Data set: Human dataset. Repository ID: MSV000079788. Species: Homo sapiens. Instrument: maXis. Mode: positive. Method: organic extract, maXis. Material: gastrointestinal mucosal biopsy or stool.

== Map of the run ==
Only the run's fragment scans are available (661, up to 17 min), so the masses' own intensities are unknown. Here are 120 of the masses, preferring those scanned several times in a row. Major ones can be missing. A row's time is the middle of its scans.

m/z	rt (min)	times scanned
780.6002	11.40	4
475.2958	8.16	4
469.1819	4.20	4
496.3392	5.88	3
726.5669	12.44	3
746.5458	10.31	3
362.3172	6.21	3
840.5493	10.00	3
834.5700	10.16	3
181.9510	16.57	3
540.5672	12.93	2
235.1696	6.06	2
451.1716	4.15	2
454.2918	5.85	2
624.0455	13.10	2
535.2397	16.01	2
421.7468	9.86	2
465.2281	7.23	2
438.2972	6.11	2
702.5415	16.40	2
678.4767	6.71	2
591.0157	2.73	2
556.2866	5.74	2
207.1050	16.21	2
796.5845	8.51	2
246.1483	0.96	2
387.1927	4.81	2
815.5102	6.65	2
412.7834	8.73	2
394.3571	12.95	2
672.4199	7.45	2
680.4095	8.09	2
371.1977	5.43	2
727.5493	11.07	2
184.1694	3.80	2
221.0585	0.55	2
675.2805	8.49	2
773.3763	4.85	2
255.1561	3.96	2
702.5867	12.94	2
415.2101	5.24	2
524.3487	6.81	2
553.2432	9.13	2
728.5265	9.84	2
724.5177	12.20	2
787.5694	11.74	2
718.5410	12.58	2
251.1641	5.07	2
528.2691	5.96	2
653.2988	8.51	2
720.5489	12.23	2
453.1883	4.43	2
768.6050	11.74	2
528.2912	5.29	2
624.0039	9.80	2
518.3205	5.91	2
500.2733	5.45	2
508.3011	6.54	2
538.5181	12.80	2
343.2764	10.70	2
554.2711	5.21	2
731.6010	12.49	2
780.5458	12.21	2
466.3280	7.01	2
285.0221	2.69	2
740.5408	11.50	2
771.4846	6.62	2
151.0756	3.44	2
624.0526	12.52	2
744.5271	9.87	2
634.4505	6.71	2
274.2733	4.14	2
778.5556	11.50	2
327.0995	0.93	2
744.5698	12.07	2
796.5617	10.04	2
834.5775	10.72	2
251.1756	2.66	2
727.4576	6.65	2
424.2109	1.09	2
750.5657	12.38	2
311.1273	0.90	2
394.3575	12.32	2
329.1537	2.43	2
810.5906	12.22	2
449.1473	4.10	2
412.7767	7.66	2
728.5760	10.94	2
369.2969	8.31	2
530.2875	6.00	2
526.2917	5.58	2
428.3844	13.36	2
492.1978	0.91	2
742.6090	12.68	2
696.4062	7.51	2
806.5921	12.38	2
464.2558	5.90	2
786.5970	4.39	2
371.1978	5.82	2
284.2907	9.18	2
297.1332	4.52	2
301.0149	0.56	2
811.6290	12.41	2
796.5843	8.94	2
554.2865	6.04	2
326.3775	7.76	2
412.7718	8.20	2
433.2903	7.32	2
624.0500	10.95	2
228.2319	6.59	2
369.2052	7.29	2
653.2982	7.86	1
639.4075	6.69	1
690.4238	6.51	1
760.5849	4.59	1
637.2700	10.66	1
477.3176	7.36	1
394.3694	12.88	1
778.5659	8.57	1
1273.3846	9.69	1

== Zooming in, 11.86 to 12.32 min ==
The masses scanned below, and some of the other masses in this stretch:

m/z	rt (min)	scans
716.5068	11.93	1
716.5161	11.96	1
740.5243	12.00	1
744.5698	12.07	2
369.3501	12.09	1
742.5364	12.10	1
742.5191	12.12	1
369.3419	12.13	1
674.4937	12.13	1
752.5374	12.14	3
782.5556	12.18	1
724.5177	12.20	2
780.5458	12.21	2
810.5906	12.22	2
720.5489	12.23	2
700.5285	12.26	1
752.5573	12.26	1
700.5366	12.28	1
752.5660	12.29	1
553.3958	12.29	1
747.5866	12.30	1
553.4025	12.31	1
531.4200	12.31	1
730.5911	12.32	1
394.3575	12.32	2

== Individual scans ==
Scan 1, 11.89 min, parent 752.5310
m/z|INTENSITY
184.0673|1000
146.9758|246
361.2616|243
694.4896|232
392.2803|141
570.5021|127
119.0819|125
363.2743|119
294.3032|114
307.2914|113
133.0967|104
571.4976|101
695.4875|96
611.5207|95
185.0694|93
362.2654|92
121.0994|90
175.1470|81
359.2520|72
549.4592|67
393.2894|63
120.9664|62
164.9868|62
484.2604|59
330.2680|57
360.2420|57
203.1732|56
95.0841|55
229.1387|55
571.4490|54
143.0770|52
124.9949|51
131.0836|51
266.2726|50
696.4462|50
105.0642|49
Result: Best ion formula, uncertain: C41H75N3O7P+.

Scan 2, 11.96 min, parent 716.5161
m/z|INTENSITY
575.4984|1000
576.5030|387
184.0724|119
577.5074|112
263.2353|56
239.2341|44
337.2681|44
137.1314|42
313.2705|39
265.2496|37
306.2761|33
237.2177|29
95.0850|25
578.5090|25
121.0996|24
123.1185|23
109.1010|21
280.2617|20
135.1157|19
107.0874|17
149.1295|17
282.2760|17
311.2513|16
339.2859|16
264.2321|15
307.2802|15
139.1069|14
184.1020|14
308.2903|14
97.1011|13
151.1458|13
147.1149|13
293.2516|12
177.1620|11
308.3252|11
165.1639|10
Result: Ion formula C39H75NO8P+; adduct and structure open. Likely class: Glycerophospholipids. This scan alone may not settle the call.
Peaks: 137.1314 = C10H17+ | 263.2353 = C18H31O+ | 575.4984 = C37H67O4+

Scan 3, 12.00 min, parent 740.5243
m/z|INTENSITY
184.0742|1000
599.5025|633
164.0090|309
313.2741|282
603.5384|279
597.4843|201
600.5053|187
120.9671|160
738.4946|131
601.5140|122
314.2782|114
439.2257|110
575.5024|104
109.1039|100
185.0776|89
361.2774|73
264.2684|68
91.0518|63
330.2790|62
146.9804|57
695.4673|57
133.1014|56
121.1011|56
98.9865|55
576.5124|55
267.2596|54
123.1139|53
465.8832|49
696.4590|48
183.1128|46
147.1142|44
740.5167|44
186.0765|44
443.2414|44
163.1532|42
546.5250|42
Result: Ion formula C41H75NO8P+; adduct and structure open. Likely class: Glycerophospholipids.
Peaks: 120.9671 = C2H2O4P+ | 121.1011 = C9H13+ | 133.1014 = C10H13+ | 164.0090 = C4H7NO4P+ | 183.1128 = C7H20O3P+ | 264.2684 = C18H34N+ | 313.2741 = C19H37O3+ | 330.2790 = C22H36NO+ | 439.2257 = C23H36O6P+ | 546.5250 = C36H68NO2+ | 575.5024 = C37H67O4+ | 599.5025 = C39H67O4+ | 695.4673 = C39H68O8P+ (loss of C2H7N) | 696.4590 = C38H67NO8P+ (loss of C3H8) | 740.5167 = C41H75NO8P+ precursor

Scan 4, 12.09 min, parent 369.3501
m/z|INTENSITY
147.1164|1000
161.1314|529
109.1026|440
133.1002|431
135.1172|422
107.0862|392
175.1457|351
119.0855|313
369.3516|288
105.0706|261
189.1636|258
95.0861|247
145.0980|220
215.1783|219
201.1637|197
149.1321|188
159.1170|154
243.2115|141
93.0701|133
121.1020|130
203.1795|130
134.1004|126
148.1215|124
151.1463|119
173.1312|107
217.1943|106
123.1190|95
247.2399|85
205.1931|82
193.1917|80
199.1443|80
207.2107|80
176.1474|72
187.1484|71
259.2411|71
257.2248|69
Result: C27H45+; most likely C27H48O2 as [M+H-2H2O]+. No structure assigned. Likely class: Steroids and steroid derivatives.
Structure candidates for C27H48O2 [M+H-2H2O]+, most likely first: 5-beta-cholestan-3-beta,6-beta-diol, CC(C)CCCC(C)C1CCC2C3CC(O)C4CC(O)CCC4(C)C3CCC12C (0.13) | CC(C)CCCC(C)C1CCC2C3CCC4CC(O)CC(O)C4(C)C3CCC12C (0.06) | 5beta-cholestane-3alpha,7alpha-diol, CC(C)CCCC(C)C1CCC2C3C(O)CC4CC(O)CCC4(C)C3CCC12C (0.05) | 5alpha-Hydroxycholesterol, CC(C)CCCC(C)C1CCC2C3CCC4(O)CC(O)CCC4(C)C3CCC12C (0.05) | something else (0.71)
Peaks: 93.0701 = C7H9+ | 95.0861 = C7H11+ | 105.0706 = C8H9+ | 107.0862 = C8H11+ | 119.0855 = C9H11+ | 121.1020 = C9H13+ | 133.1002 = C10H13+ | 135.1172 = C10H15+ | 147.1164 = C11H15+ | 149.1321 = C11H17+ | 159.1170 = C12H15+ | 161.1314 = C12H17+ | 173.1312 = C13H17+ | 187.1484 = C14H19+ | 189.1636 = C14H21+ | 201.1637 = C15H21+ | 203.1795 = C15H23+ | 205.1931 = C15H25+ | 207.2107 = C15H27+ | 215.1783 = C16H23+ | 217.1943 = C16H25+ | 243.2115 = C18H27+ | 247.2399 = C18H31+ | 257.2248 = C19H29+ | 259.2411 = C19H31+ | 369.3516 = C27H45+ precursor

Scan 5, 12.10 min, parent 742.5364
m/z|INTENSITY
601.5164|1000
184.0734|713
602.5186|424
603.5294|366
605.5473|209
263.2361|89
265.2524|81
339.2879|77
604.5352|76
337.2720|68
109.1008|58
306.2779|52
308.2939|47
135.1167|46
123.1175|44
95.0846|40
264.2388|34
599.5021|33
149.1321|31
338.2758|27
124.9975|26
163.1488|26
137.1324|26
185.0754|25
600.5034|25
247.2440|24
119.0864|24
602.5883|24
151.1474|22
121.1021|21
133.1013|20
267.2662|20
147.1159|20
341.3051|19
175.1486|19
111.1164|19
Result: Ion formula C41H77NO8P+; adduct and structure open. Likely class: Glycerophospholipids.
Peaks: 95.0846 = C7H11+ | 109.1008 = C8H13+ | 123.1175 = C9H15+ | 135.1167 = C10H15+ | 263.2361 = C18H31O+ | 265.2524 = C18H33O+ | 306.2779 = C20H36NO+ | 308.2939 = C20H38NO+ | 337.2720 = C21H37O3+ | 339.2879 = C21H39O3+ | 601.5164 = C39H69O4+ | 605.5473 = C39H73O4+

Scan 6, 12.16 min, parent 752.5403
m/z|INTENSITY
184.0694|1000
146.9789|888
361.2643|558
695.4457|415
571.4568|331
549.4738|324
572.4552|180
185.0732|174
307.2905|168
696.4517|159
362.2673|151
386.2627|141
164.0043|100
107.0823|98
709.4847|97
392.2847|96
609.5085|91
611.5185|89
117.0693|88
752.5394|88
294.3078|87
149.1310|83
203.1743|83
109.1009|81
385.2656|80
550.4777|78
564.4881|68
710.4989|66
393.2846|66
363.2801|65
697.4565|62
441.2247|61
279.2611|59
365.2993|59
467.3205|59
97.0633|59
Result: Fragments with one fitting formula: 117.0693 C9H9+, 109.1009 C8H13+.

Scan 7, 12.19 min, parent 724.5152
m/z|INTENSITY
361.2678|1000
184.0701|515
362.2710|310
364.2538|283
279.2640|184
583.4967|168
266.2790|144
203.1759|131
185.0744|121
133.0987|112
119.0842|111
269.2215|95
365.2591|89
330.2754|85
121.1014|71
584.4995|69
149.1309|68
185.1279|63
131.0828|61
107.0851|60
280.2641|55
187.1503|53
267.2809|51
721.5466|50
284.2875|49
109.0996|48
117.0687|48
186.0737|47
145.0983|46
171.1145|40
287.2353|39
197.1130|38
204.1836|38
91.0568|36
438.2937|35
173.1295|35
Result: Mass differences fit C2H8NO4P to 583.4967. Fragments with one fitting formula: 121.1014 C9H13+, 107.0851 C8H11+.

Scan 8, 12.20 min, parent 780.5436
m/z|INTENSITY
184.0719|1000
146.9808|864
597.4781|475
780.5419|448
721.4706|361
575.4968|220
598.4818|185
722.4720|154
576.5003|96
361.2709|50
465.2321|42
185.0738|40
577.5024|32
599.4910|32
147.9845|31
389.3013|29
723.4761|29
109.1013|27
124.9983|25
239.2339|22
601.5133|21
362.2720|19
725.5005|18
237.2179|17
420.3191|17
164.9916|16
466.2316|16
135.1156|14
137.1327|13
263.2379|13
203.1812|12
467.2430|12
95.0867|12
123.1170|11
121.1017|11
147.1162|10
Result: Best ion formula, uncertain: C42H80NNaO8P+. This ion alone may not settle the call.
Peaks: 146.9808 = C2H5NaO4P+ | 721.4706 = C39H71NaO8P+ (loss of C3H9N) | 780.5419 = C42H80NNaO8P+ precursor

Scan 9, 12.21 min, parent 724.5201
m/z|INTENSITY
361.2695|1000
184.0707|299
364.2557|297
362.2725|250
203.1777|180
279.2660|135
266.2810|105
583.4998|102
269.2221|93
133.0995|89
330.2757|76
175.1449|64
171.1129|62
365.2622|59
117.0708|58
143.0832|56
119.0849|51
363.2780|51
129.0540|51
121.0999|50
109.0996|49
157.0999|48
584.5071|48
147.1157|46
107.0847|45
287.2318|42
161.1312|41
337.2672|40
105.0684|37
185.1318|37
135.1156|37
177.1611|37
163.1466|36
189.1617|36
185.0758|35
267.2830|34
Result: Ion formula C41H75NO7P+; adduct and structure open. This scan alone may not settle the call.

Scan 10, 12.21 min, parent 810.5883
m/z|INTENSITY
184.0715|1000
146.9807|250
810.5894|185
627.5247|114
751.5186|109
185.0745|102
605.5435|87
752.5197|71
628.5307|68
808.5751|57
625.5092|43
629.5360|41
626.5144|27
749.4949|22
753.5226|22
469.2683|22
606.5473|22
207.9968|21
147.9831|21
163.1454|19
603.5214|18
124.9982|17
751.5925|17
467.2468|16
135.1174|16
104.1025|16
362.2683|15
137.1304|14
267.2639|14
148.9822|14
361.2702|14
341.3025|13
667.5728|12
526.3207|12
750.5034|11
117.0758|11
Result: Ion formula C44H86NNaO8P+; adduct and structure open. Likely class: Glycerophospholipids.
Peaks: 146.9807 = C2H5NaO4P+ | 751.5186 = C41H77NaO8P+ (loss of C3H9N) | 752.5197 = C40H76NNaO8P+ (loss of C4H10) | 810.5894 = C44H86NNaO8P+ precursor

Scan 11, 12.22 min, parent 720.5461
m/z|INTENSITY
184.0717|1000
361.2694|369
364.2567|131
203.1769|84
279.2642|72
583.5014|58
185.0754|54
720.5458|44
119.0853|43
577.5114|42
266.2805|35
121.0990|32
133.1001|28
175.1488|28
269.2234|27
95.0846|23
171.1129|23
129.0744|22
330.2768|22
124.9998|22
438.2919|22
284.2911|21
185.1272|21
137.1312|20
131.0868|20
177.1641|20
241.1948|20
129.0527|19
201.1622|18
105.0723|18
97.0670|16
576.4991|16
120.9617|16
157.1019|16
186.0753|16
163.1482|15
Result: C39H79NO8P+; most likely C39H78NO8P as [M+H]+. No structure assigned.
Peaks: 119.0853 = C9H11+ | 720.5458 = C39H79NO8P+ precursor

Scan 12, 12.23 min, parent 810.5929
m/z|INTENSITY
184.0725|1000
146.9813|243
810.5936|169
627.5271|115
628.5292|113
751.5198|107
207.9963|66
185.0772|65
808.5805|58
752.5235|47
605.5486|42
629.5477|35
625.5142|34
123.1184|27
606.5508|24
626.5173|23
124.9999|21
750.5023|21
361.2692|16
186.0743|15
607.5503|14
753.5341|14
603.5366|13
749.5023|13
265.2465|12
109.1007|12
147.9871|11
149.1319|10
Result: Ion formula C44H86NNaO8P+; adduct and structure open. Likely class: Glycerophospholipids.
Peaks: 146.9813 = C2H5NaO4P+ | 207.9963 = C3H8NNaO6P+ | 628.5292 = C38H71NNaO4+ | 751.5198 = C41H77NaO8P+ (loss of C3H9N) | 810.5936 = C44H86NNaO8P+ precursor

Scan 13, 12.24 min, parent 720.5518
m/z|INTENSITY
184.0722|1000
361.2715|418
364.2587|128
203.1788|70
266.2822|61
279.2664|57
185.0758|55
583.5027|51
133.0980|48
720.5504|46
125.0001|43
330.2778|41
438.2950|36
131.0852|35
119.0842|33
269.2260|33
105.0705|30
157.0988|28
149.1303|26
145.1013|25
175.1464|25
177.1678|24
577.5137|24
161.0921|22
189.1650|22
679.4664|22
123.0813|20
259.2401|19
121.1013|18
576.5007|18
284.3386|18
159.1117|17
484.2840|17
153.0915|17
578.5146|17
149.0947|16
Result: [M+H]+ of PC 31:0, C39H78NO8P (rule-based lipid annotation). Sum composition; the individual chains are not resolved.
Peaks: 125.0001 = C2H6O4P+ | 203.1788 = C15H23+ | 266.2822 = C18H36N+ | 279.2664 = C19H35O+ | 330.2778 = C22H36NO+ | 361.2715 = C23H37O3+ | 364.2587 = C18H39NO4P+ | 720.5504 = C39H79NO8P+ precursor

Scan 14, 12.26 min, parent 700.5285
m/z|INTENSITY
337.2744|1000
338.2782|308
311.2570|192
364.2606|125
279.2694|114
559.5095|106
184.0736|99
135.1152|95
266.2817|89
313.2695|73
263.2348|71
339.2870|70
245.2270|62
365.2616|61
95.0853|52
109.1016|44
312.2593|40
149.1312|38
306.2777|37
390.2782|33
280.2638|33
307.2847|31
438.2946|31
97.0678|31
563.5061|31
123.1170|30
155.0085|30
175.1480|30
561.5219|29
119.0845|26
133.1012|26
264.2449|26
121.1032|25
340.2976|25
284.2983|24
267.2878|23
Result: Ion formula C39H75NO7P+; adduct and structure open. Likely class: Glycerophospholipids.
Peaks: 95.0853 = C7H11+ | 109.1016 = C8H13+ | 135.1152 = C10H15+ | 245.2270 = C18H29+ | 263.2348 = C18H31O+ | 266.2817 = C18H36N+ | 279.2694 = C19H35O+ | 311.2570 = C19H35O3+ | 337.2744 = C21H37O3+ | 339.2870 = C21H39O3+ | 559.5095 = C37H67O3+

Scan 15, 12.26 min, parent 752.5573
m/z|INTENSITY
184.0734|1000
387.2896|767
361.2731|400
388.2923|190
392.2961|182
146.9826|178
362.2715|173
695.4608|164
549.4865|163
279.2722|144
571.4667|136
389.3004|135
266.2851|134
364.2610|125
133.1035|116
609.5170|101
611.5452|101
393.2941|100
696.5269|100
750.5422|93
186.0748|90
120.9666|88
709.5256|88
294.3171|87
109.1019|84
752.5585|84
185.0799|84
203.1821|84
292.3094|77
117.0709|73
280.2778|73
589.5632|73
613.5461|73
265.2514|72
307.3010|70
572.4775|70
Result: Best ion formula, uncertain: C43H79NO7P+. Likely class: Glycerophospholipids.
Peaks: 109.1019 = C8H13+ | 117.0709 = C9H9+ | 146.9826 = C4H4O4P+ | 185.0799 = C9H13O4+ | 186.0748 = C8H12NO4+ | 265.2514 = C18H33O+ | 266.2851 = C18H36N+ | 294.3171 = C20H40N+ | 307.3010 = C21H39O+ | 361.2731 = C23H37O3+ | 387.2896 = C25H39O3+ | 392.2961 = C27H38NO+ | 549.4865 = C35H65O4+ | 696.5269 = C40H75NO6P+ (loss of C3H4O) | 752.5585 = C43H79NO7P+ precursor

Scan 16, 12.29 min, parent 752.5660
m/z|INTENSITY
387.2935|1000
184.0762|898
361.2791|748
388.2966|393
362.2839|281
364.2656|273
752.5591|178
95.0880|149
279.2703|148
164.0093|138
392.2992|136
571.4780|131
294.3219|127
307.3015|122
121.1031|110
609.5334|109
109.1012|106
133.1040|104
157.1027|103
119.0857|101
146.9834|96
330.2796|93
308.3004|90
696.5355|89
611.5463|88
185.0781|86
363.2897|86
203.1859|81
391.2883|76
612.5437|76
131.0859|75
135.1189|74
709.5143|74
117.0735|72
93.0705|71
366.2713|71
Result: Fragments with one fitting formula: 131.0859 C10H11+, 119.0857 C9H11+, 109.1012 C8H13+, 93.0705 C7H9+.

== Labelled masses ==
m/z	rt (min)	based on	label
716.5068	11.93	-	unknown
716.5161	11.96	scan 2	probably C39H75NO8P+
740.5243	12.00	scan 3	C41H75NO8P+
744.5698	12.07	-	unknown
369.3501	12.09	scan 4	probably C27H48O2 [M+H-2H2O]+
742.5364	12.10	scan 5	C41H77NO8P+
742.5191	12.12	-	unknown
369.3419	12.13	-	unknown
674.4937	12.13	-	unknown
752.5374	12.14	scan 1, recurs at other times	tentatively C41H75N3O7P+ (perhaps background, or a peak's tail)
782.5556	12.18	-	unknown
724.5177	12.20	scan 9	probably C41H75NO7P+
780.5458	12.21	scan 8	tentatively C42H80NNaO8P+
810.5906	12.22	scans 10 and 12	C44H86NNaO8P+
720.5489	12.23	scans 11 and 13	PC 31:0, C39H78NO8P [M+H]+
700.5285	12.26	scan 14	C39H75NO7P+
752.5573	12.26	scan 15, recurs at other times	tentatively C43H79NO7P+ (perhaps background, or a peak's tail)
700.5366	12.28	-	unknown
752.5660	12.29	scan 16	unknown
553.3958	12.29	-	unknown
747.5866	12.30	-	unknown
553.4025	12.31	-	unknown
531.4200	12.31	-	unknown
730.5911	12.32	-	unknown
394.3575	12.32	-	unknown